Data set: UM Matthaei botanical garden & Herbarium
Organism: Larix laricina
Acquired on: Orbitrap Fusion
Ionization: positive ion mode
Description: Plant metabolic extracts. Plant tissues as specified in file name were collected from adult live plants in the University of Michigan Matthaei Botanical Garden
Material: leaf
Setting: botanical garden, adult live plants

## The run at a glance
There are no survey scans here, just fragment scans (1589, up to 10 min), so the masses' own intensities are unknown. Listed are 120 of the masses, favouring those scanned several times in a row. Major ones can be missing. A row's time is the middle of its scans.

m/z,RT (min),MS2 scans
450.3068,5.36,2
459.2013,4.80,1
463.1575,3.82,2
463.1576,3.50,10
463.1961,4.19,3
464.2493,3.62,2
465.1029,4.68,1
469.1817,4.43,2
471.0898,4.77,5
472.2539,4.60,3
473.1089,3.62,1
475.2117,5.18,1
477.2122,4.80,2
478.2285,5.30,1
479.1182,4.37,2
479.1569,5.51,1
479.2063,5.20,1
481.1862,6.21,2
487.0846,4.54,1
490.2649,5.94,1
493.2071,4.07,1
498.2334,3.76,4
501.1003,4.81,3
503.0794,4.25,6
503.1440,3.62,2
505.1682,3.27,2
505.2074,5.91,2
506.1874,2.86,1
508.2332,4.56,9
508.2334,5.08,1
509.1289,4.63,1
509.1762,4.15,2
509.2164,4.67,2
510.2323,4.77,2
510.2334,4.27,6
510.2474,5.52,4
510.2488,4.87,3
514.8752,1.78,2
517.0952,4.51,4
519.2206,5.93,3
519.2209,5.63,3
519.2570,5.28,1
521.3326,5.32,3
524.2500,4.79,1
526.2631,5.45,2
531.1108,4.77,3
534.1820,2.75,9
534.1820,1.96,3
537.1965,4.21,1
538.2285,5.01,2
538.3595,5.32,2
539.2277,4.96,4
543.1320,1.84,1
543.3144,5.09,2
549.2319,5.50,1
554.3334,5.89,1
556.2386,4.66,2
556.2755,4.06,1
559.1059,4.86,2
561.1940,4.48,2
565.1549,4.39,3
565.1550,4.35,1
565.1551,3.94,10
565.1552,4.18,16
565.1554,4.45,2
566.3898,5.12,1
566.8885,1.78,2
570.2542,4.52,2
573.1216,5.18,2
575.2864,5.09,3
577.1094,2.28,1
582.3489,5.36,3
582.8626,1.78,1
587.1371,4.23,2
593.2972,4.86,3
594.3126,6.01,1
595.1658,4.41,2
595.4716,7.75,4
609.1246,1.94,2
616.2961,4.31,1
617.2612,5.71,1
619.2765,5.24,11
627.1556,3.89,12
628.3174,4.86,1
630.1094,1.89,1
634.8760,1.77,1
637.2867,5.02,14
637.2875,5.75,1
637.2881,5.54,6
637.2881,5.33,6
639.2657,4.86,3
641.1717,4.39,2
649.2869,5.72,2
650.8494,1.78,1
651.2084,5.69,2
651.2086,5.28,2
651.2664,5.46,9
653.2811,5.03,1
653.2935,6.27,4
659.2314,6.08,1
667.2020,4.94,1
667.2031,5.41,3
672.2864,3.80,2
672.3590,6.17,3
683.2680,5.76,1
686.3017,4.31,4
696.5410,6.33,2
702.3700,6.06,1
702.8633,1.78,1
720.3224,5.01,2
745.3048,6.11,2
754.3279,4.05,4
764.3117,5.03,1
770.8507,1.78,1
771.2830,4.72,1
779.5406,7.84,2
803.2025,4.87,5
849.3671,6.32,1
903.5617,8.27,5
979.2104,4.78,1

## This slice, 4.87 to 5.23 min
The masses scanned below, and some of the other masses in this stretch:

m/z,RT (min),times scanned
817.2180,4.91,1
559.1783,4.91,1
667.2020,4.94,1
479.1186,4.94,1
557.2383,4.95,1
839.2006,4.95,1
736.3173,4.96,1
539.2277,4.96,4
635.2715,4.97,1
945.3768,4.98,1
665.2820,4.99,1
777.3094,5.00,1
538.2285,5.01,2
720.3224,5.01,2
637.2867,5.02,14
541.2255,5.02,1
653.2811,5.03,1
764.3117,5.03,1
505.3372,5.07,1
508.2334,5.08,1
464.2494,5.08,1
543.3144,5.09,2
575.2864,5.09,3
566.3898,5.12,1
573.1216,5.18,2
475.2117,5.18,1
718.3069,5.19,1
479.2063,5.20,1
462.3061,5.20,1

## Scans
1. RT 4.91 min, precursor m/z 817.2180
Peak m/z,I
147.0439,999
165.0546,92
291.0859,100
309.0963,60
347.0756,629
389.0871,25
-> The ion is C38H41O20+. Class: Flavonoids.
Peak formulas, by exact mass:
- 147.0439: C9H7O2+
- 165.0546: C9H9O3+
- 291.0859: C15H15O6+
- 309.0963: C15H17O7+
- 347.0756: C17H15O8+

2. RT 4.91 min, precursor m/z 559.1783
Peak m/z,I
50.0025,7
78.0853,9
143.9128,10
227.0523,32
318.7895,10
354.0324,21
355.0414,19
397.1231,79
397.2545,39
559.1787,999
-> Ion formula probably C26H32NaO12+. This scan alone may not settle the call.

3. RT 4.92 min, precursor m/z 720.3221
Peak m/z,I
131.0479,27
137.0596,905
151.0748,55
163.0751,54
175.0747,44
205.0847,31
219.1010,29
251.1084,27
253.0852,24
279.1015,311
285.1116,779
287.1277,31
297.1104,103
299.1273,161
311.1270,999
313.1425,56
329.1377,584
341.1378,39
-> Likely formula C36H46O14 ([M+NH4]+, ion C36H50NO14+).
Peak formulas, by exact mass:
- 137.0596: C8H9O2+
- 151.0748: C9H11O2+
- 163.0751: C10H11O2+
- 175.0747: C11H11O2+
- 279.1015: C18H15O3+
- 285.1116: C17H17O4+
- 299.1273: C18H19O4+
- 311.1270: C19H19O4+
- 313.1425: C19H21O4+
- 329.1377: C19H21O5+

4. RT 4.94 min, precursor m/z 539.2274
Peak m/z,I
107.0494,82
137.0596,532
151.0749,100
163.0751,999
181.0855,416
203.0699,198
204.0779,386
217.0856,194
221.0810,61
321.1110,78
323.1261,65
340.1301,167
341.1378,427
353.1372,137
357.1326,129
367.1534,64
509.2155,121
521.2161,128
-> The ion is C30H35O9+.
Peak formulas, by exact mass:
- 107.0494: C7H7O+
- 137.0596: C8H9O2+
- 151.0749: C9H11O2+
- 163.0751: C10H11O2+
- 181.0855: C10H13O3+
- 203.0699: C12H11O3+
- 204.0779: C12H12O3+•
- 217.0856: C13H13O3+
- 221.0810: C12H13O4+
- 321.1110: C20H17O4+
- 340.1301: C20H20O5+•
- 341.1378: C20H21O5+
- 353.1372: C21H21O5+
- 357.1326: C20H21O6+
- 367.1534: C22H23O5+
- 509.2155: C29H33O8+ (CH2O lost)
- 521.2161: C30H33O8+ (H2O lost)

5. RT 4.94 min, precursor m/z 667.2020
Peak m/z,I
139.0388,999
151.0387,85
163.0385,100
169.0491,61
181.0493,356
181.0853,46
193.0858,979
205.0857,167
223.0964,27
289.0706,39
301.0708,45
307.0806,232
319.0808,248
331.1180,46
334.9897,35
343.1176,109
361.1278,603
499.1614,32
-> Likely formula C34H34O14 ([M+H]+, ion C34H35O14+). Class: Flavonoids.
Peak formulas, by exact mass:
- 139.0388: C7H7O3+
- 151.0387: C8H7O3+
- 163.0385: C9H7O3+
- 169.0491: C8H9O4+
- 181.0493: C9H9O4+
- 181.0853: C10H13O3+
- 193.0858: C11H13O3+
- 205.0857: C12H13O3+
- 301.0708: C16H13O6+
- 307.0806: C15H15O7+
- 319.0808: C16H15O7+
- 331.1180: C18H19O6+
- 343.1176: C19H19O6+
- 361.1278: C19H21O7+

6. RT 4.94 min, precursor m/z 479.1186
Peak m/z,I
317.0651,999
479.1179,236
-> The ion is C22H23O12+. Class: Flavonoids. This scan alone may not settle the call.
Peak formulas, by exact mass:
- 317.0651: C16H13O7+
- 479.1179: precursor

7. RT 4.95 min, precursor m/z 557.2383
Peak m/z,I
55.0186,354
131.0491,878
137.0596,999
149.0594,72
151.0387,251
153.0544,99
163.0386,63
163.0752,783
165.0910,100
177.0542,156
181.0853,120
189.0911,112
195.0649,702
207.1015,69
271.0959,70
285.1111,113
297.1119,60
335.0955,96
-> Likely formula C30H36O10 ([M+H]+, ion C30H37O10+).
Peak formulas, by exact mass:
- 55.0186: C3H3O+
- 131.0491: C9H7O+
- 137.0596: C8H9O2+
- 149.0594: C9H9O2+
- 151.0387: C8H7O3+
- 153.0544: C8H9O3+
- 163.0386: C9H7O3+
- 163.0752: C10H11O2+
- 165.0910: C10H13O2+
- 177.0542: C10H9O3+
- 181.0853: C10H13O3+
- 189.0911: C12H13O2+
- 195.0649: C10H11O4+
- 207.1015: C12H15O3+
- 271.0959: C16H15O4+
- 285.1111: C17H17O4+
- 297.1119: C18H17O4+

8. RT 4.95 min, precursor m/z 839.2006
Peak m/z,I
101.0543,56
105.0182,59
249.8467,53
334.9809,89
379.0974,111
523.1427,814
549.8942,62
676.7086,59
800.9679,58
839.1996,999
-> Likely formula C38H40O20 ([M+Na]+, ion C38H40NaO20+). Class: Flavonoids.
Peak formulas, by exact mass:
- 105.0182: C3H5O4+
- 379.0974: C25H15O4+
- 839.1996: precursor
Structure candidates for C38H40O20 [M+Na]+, most likely first:
- COc1cc(C=CC(=O)OCC2OC(Oc3c(-c4ccc(O)c(OC)c4)oc4cc(O)cc(O)c4c3=O)C(OC3OC(CO)C(O)C(O)C3O)C(O)C2O)ccc1O (in silico): 5%
- COc1cc(C=CC(=O)OCC2OC(OC3C(Oc4c(-c5ccc(O)c(OC)c5)oc5cc(O)cc(O)c5c4=O)OC(CO)C(O)C3O)C(O)C(O)C2O)ccc1O: 4%
- COc1cc(C=CC(=O)OC2C(OCC3OC(Oc4c(-c5ccc(O)c(OC)c5)oc5cc(O)cc(O)c5c4=O)C(O)C(O)C3O)OC(CO)C(O)C2O)ccc1O (in silico): 3%
- something else: 88%

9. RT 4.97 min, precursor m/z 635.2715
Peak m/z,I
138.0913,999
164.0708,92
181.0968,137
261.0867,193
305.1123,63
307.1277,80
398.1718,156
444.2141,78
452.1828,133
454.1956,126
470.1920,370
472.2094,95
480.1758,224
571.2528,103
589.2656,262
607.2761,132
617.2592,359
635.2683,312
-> Likely formula C33H38N4O9 ([M+H]+, ion C33H39N4O9+). Class: Tetrapyrroles and derivatives.
Peak formulas, by exact mass:
- 138.0913: C8H12NO+
- 164.0708: C9H10NO2+
- 181.0968: C9H13N2O2+
- 261.0867: C13H13N2O4+
- 305.1123: C15H17N2O5+
- 307.1277: C15H19N2O5+
- 398.1718: C21H24N3O5+
- 444.2141: C23H30N3O6+
- 452.1828: C24H26N3O6+
- 470.1920: C24H28N3O7+
- 472.2094: C24H30N3O7+
- 480.1758: C25H26N3O7+
- 589.2656: C32H37N4O7+ (CH2O2 lost)
- 607.2761: C32H39N4O8+ (CO lost)
- 617.2592: C33H37N4O8+ (H2O lost)
- 635.2683: precursor

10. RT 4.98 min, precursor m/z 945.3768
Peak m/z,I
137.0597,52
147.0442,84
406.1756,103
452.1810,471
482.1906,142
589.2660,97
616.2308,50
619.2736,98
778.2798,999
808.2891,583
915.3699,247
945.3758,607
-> Ion formula probably C48H57N4O16+. Another ion of the same compound would help confirm this.
Peak formulas, by exact mass:
- 137.0597: C8H9O2+
- 147.0442: C9H7O2+
- 406.1756: C23H24N3O4+
- 452.1810: C24H26N3O6+
- 778.2798: C39H44N3O14+
- 808.2891: C40H46N3O15+
- 915.3699: C47H55N4O15+ (CH2O lost)
- 945.3758: precursor

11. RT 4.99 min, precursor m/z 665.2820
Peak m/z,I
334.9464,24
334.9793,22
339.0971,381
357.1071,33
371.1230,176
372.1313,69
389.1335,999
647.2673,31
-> Ion formula probably C31H46NaO14+. This scan alone may not settle the call. Some main peaks are unassigned, so the spectrum may be mixed.

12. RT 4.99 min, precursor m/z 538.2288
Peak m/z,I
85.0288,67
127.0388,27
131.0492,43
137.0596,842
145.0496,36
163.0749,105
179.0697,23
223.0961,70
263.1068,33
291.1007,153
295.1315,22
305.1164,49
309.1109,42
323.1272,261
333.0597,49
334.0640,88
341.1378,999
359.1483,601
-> Tentatively Matairesinoside, COc1cc(CC2COC(=O)C2Cc2ccc(OC3OC(CO)C(O)C(O)C3O)c(OC)c2)ccc1O or a related isomer (C26H32O11, [M+NH4]+). Class: Lignan glycosides.
Peak formulas, by exact mass:
- 85.0288: C4H5O2+
- 131.0492: C9H7O+
- 137.0596: C8H9O2+
- 163.0749: C10H11O2+
- 223.0961: C12H15O4+
- 291.1007: C19H15O3+
- 333.0597: C16H13O8+
- 341.1378: C20H21O5+
- 359.1483: C20H23O6+

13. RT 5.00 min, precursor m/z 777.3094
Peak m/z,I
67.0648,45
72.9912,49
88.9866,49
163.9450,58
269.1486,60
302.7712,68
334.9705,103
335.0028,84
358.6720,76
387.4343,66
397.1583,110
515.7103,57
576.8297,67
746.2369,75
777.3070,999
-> Ion formula probably C40H50NaO14+. This scan alone may not settle the call.

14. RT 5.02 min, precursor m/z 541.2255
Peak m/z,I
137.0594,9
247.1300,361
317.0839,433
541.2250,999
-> Likely formula C24H38O12 ([M+Na]+, ion C24H38NaO12+).
Peak formulas, by exact mass:
- 247.1300: C13H20NaO3+
- 317.0839: C11H18NaO9+
- 541.2250: precursor
Structure candidates for C24H38O12 [M+Na]+, most likely first:
- CC(=O)C=CC12OC1(C)CC(OC1OC(COC3OCC(O)(CO)C3O)C(O)C(O)C1O)CC2(C)C: 5%
- CC(=O)C=CC1=C(C)C(OC2(C3OCC(O)(CO)C3O)OC(CO)C(O)C(O)C2O)C(O)CC1(C)C: 5%
- something else: 90%

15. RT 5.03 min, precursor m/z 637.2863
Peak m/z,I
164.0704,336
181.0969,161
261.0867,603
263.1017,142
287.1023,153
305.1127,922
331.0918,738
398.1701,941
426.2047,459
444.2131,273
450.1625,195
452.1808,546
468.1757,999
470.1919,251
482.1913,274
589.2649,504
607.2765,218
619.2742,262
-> Formula candidates: C33H41N4O9+ 0.15. Losses from the precursor: H2O to 619.2742, CH2O to 607.2765.

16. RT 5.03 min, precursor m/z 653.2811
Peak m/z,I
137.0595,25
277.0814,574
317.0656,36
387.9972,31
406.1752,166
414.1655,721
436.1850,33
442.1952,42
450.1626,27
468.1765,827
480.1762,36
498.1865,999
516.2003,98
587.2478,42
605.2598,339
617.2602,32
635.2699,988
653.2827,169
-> Ion formula probably C33H41N4O10+. Another ion of the same compound would help confirm this.
Peak formulas, by exact mass:
- 277.0814: C13H13N2O5+
- 406.1752: C23H24N3O4+
- 414.1655: C21H24N3O6+
- 468.1765: C24H26N3O7+
- 498.1865: C25H28N3O8+
- 605.2598: C32H37N4O8+ (CH4O2 lost)
- 635.2699: C33H39N4O9+ (H2O lost)
- 653.2827: precursor

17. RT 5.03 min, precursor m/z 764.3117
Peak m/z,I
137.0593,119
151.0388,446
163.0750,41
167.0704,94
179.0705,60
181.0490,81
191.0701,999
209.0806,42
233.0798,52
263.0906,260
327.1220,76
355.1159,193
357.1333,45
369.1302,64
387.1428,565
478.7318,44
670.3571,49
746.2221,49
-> Tentatively COc1cc(C2OC(c3cc(OC)c(OC(CO)C(O)c4ccc(OC5OC(CO)C(O)C(O)C5O)c(OC)c4)c(OC)c3)C3COCC23)ccc1O or a related isomer (C37H46O16, [M+NH4]+). Class: Lignan glycosides.
Peak formulas, by exact mass:
- 137.0593: C8H9O2+
- 151.0388: C8H7O3+
- 163.0750: C10H11O2+
- 167.0704: C9H11O3+
- 179.0705: C10H11O3+
- 181.0490: C9H9O4+
- 191.0701: C11H11O3+
- 209.0806: C11H13O4+
- 263.0906: C14H15O5+
- 327.1220: C19H19O5+
- 357.1333: C20H21O6+
- 387.1428: C21H23O7+

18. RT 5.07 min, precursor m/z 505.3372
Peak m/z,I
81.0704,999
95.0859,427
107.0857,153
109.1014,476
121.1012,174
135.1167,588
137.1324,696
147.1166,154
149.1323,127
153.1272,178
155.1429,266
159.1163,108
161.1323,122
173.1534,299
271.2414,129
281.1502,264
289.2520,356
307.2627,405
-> Formula candidates: C26H49O9+ 0.74. The first would be C26H48O9 as [M+H]+. If C26H49O9+: assigned product ions: 307.2627 C20H35O2+, 271.2414 C20H31+, 173.1534 C10H21O2+, 161.1323 C12H17+, 159.1163 C12H15+, 155.1429 C10H19O+, 153.1272 C10H17O+, 149.1323 C11H17+, 147.1166 C11H15+, 137.1324 C10H17+, 135.1167 C10H15+, 121.1012 C9H13+, 109.1014 C8H13+, 107.0857 C8H11+, 95.0859 C7H11+, 81.0704 C6H9+.

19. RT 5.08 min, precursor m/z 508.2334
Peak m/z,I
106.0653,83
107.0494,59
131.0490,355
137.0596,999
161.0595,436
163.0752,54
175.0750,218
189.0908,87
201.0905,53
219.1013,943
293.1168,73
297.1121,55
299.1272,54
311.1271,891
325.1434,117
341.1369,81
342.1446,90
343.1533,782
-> The ion is C29H34NO7+.
Peak formulas, by exact mass:
- 106.0653: C7H8N+
- 107.0494: C7H7O+
- 131.0490: C9H7O+
- 137.0596: C8H9O2+
- 161.0595: C10H9O2+
- 163.0752: C10H11O2+
- 175.0750: C11H11O2+
- 189.0908: C12H13O2+
- 201.0905: C13H13O2+
- 219.1013: C13H15O3+
- 293.1168: C19H17O3+
- 297.1121: C18H17O4+
- 299.1272: C18H19O4+
- 311.1271: C19H19O4+
- 325.1434: C20H21O4+
- 343.1533: C20H23O5+

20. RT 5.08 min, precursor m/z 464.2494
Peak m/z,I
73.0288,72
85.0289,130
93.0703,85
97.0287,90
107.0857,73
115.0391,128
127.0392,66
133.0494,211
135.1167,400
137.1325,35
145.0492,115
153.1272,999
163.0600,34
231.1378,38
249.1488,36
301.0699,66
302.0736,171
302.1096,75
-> Likely formula C21H34O10 ([M+NH4]+, ion C21H38NO10+). Class: Prenol lipids.
Peak formulas, by exact mass:
- 73.0288: C3H5O2+
- 85.0289: C4H5O2+
- 93.0703: C7H9+
- 97.0287: C5H5O2+
- 107.0857: C8H11+
- 115.0391: C5H7O3+
- 127.0392: C6H7O3+
- 133.0494: C5H9O4+
- 135.1167: C10H15+
- 145.0492: C6H9O4+
- 153.1272: C10H17O+
- 302.1096: C9H20NO10+

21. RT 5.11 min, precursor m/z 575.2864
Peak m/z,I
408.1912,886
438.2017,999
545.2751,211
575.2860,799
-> Ion formula probably C32H39N4O6+.
Peak formulas, by exact mass:
- 408.1912: C23H26N3O4+
- 438.2017: C24H28N3O5+
- 545.2751: C31H37N4O5+ (CH2O lost)
- 575.2860: precursor

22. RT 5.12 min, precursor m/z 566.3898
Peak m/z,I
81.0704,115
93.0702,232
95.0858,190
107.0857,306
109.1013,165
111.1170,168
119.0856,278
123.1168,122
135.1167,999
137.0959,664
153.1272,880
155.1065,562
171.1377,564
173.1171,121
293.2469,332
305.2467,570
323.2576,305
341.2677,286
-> Ion formula probably C28H56NO10+. This scan alone may not settle the call.
Peak formulas, by exact mass:
- 81.0704: C6H9+
- 93.0702: C7H9+
- 95.0858: C7H11+
- 107.0857: C8H11+
- 109.1013: C8H13+
- 111.1170: C8H15+
- 119.0856: C9H11+
- 123.1168: C9H15+
- 135.1167: C10H15+
- 137.0959: C9H13O+
- 153.1272: C10H17O+
- 155.1065: C9H15O2+
- 171.1377: C10H19O2+
- 173.1171: C9H17O3+
- 293.2469: C19H33O2+
- 305.2467: C20H33O2+
- 341.2677: C20H37O4+

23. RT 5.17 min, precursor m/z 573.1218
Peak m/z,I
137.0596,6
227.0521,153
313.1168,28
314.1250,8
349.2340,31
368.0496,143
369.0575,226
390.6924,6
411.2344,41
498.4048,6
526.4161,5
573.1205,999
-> Tentatively Syringetin 3-(6''-acetylglucoside), COc1cc(-c2oc3cc(O)cc(O)c3c(=O)c2OC2OC(COC(C)=O)C(O)C(O)C2O)cc(OC)c1O or a related isomer (C25H26O14, [M+Na]+). Class: Flavonoids.
Peak formulas, by exact mass:
- 227.0521: C8H12NaO6+
- 368.0496: C17H13NaO8+•
- 369.0575: C17H14NaO8+
- 573.1205: precursor
Structure candidates for C25H26O14 [M+Na]+, most likely first:
- Syringetin 3-(6''-acetylglucoside), COc1cc(-c2oc3cc(O)cc(O)c3c(=O)c2OC2OC(COC(C)=O)C(O)C(O)C2O)cc(OC)c1O: 21%
- something else: 79%

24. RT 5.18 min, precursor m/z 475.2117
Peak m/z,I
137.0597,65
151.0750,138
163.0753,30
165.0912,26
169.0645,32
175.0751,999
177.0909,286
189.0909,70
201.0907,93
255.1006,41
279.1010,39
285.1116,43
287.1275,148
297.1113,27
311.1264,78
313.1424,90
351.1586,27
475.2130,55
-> Ion formula probably C29H31O6+.
Peak formulas, by exact mass:
- 137.0597: C8H9O2+
- 151.0750: C9H11O2+
- 175.0751: C11H11O2+
- 177.0909: C11H13O2+
- 189.0909: C12H13O2+
- 201.0907: C13H13O2+
- 255.1006: C16H15O3+
- 285.1116: C17H17O4+
- 287.1275: C17H19O4+
- 313.1424: C19H21O4+
- 475.2130: precursor

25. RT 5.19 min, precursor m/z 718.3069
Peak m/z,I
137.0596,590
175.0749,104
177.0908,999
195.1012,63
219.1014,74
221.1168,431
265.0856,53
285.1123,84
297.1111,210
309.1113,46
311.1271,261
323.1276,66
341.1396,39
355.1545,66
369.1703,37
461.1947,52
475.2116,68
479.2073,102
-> Likely formula C36H44O14 ([M+NH4]+, ion C36H48NO14+). This scan alone may not settle the call.
Peak formulas, by exact mass:
- 137.0596: C8H9O2+
- 175.0749: C11H11O2+
- 177.0908: C11H13O2+
- 195.1012: C11H15O3+
- 219.1014: C13H15O3+
- 221.1168: C13H17O3+
- 265.0856: C17H13O3+
- 285.1123: C17H17O4+
- 297.1111: C18H17O4+
- 309.1113: C19H17O4+
- 311.1271: C19H19O4+
- 323.1276: C20H19O4+
- 355.1545: C21H23O5+
- 461.1947: C28H29O6+
- 475.2116: C29H31O6+
- 479.2073: C28H31O7+

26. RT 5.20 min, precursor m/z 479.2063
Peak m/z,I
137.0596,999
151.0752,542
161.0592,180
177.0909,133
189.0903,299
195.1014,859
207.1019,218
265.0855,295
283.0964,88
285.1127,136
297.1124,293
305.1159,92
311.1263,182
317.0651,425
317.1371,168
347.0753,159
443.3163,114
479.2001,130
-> Ion formula probably C28H31O7+.
Peak formulas, by exact mass:
- 137.0596: C8H9O2+
- 151.0752: C9H11O2+
- 161.0592: C10H9O2+
- 177.0909: C11H13O2+
- 189.0903: C12H13O2+
- 195.1014: C11H15O3+
- 207.1019: C12H15O3+
- 265.0855: C17H13O3+
- 283.0964: C17H15O4+
- 285.1127: C17H17O4+
- 297.1124: C18H17O4+
- 305.1159: C20H17O3+
- 317.0651: C16H13O7+
- 317.1371: C18H21O5+

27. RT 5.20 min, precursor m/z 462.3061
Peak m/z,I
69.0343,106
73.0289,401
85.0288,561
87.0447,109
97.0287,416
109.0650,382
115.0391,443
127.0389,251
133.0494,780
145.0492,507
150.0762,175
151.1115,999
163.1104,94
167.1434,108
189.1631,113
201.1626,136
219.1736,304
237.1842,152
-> Ion formula probably C23H44NO8+.
Peak formulas, by exact mass:
- 69.0343: C4H5O+
- 73.0289: C3H5O2+
- 85.0288: C4H5O2+
- 87.0447: C4H7O2+
- 97.0287: C5H5O2+
- 109.0650: C7H9O+
- 115.0391: C5H7O3+
- 127.0389: C6H7O3+
- 133.0494: C5H9O4+
- 145.0492: C6H9O4+
- 150.0762: C5H12NO4+
- 151.1115: C10H15O+
- 167.1434: C11H19O+
- 189.1631: C14H21+
- 219.1736: C15H23O+
- 237.1842: C15H25O2+

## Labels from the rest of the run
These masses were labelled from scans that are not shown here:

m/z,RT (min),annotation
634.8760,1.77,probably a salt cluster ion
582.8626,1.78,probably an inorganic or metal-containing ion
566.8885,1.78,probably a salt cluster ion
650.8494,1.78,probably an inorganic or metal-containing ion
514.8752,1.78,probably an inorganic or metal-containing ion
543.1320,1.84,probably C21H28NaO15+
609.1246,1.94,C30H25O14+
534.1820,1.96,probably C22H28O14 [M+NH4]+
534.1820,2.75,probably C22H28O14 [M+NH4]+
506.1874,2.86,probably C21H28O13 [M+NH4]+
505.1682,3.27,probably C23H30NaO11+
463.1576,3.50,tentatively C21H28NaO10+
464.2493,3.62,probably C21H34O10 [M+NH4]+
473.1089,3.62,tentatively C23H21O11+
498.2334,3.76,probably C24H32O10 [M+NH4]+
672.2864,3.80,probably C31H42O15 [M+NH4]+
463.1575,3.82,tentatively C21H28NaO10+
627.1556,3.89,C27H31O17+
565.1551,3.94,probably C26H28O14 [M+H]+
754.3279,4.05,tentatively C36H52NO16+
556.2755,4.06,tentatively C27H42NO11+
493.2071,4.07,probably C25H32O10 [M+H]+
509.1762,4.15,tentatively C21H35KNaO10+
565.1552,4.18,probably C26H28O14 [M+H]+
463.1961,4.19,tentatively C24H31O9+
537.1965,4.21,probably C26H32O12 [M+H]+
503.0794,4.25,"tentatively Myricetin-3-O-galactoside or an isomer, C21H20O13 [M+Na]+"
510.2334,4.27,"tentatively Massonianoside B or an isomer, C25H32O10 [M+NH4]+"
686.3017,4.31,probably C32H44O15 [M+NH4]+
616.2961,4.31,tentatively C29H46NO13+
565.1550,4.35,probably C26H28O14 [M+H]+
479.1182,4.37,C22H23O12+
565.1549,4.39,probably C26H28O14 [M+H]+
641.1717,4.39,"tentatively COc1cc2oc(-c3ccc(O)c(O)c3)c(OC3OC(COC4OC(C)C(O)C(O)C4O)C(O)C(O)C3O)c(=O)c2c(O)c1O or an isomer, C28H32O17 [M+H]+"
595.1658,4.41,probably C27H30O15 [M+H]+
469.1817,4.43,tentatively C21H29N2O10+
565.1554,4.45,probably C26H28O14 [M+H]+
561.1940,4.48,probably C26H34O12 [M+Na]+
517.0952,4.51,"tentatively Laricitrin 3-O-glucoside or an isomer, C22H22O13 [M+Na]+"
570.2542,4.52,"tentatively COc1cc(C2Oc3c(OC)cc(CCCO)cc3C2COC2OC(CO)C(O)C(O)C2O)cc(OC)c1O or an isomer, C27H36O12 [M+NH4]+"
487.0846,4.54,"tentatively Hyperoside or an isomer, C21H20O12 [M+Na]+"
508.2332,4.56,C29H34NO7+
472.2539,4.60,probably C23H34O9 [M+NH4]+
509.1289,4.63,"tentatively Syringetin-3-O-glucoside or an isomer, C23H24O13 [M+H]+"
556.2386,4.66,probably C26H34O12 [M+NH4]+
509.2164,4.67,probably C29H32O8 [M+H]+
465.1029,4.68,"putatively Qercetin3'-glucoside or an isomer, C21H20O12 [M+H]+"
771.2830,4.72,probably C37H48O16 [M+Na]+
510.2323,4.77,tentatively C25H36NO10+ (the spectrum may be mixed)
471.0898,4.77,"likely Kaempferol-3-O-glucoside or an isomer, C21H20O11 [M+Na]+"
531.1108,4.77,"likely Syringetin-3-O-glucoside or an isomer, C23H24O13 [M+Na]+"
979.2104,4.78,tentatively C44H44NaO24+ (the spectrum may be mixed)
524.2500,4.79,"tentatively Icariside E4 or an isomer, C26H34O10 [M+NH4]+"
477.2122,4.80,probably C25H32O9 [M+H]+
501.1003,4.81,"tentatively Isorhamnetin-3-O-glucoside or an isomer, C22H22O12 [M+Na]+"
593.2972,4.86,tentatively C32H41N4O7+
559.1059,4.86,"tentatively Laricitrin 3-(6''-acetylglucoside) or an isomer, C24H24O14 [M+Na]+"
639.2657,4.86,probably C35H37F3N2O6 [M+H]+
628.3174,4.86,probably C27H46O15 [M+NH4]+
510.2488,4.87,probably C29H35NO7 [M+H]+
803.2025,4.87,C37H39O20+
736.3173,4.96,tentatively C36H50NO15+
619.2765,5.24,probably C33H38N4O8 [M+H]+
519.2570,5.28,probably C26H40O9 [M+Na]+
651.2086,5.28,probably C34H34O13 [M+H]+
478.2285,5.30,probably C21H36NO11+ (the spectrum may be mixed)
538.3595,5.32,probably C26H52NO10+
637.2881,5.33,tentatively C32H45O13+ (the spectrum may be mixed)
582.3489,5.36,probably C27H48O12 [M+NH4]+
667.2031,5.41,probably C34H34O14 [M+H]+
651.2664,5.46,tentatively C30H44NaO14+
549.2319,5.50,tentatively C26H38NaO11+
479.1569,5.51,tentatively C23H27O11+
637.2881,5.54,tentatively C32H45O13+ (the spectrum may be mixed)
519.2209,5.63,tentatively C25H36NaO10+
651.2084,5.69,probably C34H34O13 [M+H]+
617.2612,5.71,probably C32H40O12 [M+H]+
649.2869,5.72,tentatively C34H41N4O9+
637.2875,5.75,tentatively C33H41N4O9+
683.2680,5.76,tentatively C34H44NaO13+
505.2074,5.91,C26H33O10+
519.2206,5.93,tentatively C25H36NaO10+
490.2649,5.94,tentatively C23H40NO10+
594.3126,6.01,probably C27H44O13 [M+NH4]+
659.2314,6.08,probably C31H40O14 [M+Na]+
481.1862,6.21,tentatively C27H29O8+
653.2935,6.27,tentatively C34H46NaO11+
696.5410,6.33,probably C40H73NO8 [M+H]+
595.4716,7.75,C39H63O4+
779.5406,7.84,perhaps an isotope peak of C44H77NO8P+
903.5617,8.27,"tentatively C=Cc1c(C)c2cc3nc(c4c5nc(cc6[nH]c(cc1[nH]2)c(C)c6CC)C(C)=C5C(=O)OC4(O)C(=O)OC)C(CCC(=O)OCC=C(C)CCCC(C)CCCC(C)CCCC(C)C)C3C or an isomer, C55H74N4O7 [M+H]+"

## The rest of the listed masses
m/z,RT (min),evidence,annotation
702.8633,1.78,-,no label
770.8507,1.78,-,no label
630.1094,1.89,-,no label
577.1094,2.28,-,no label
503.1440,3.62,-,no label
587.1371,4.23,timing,probably [M+Na]+ of the molecule that gives 565.1552 (C26H28O14)
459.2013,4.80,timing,probably [M+H-H2O]+ of the molecule that gives 477.2122 (C25H32O9)
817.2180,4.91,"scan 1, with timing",probably [M+H]+ of the molecule that gives 839.2006 (C38H40O20)
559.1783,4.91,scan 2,tentatively C26H32NaO12+
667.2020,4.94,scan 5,probably C34H34O14 [M+H]+
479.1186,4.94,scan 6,probably C22H23O12+
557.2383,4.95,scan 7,probably C30H36O10 [M+H]+
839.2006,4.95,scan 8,probably C38H40O20 [M+Na]+
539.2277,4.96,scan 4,C30H35O9+
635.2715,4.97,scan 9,probably C33H38N4O9 [M+H]+
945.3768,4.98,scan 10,tentatively C48H57N4O16+
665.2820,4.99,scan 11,tentatively C31H46NaO14+ (the spectrum may be mixed)
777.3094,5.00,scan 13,tentatively C40H50NaO14+
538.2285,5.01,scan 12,"tentatively Matairesinoside or an isomer, C26H32O11 [M+NH4]+"
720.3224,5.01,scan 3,probably C36H46O14 [M+NH4]+
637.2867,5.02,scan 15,no label
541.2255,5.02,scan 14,probably C24H38O12 [M+Na]+
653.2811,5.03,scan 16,tentatively C33H41N4O10+
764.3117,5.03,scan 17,"tentatively COc1cc(C2OC(c3cc(OC)c(OC(CO)C(O)c4ccc(OC5OC(CO)C(O)C(O)C5O)c(OC)c4)c(OC)c3)C3COCC23)ccc1O or an isomer, C37H46O16 [M+NH4]+"
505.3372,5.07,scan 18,no label
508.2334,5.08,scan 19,C29H34NO7+
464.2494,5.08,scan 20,probably C21H34O10 [M+NH4]+
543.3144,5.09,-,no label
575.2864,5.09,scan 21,tentatively C32H39N4O6+
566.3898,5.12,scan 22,tentatively C28H56NO10+
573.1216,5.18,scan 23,"tentatively Syringetin 3-(6''-acetylglucoside) or an isomer, C25H26O14 [M+Na]+"
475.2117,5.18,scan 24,tentatively C29H31O6+
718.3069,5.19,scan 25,probably C36H44O14 [M+NH4]+
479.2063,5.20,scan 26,tentatively C28H31O7+
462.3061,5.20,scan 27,tentatively C23H44NO8+
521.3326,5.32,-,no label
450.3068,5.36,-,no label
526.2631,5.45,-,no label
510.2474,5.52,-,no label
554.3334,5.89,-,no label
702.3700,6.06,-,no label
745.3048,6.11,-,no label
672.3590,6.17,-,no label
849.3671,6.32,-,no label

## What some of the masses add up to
- At 4.18 min, 2 masses probably come from one molecule, C26H28O14: 565.1552 [M+H]+ and 587.1371 [M+Na]+.
- At 4.80 min, 2 masses probably come from one molecule, C25H32O9: 477.2122 [M+H]+ and 459.2013 [M+H-H2O]+.
- At 4.95 min, 2 masses probably come from one molecule, C38H40O20: 839.2006 [M+Na]+ and 817.2180 [M+H]+.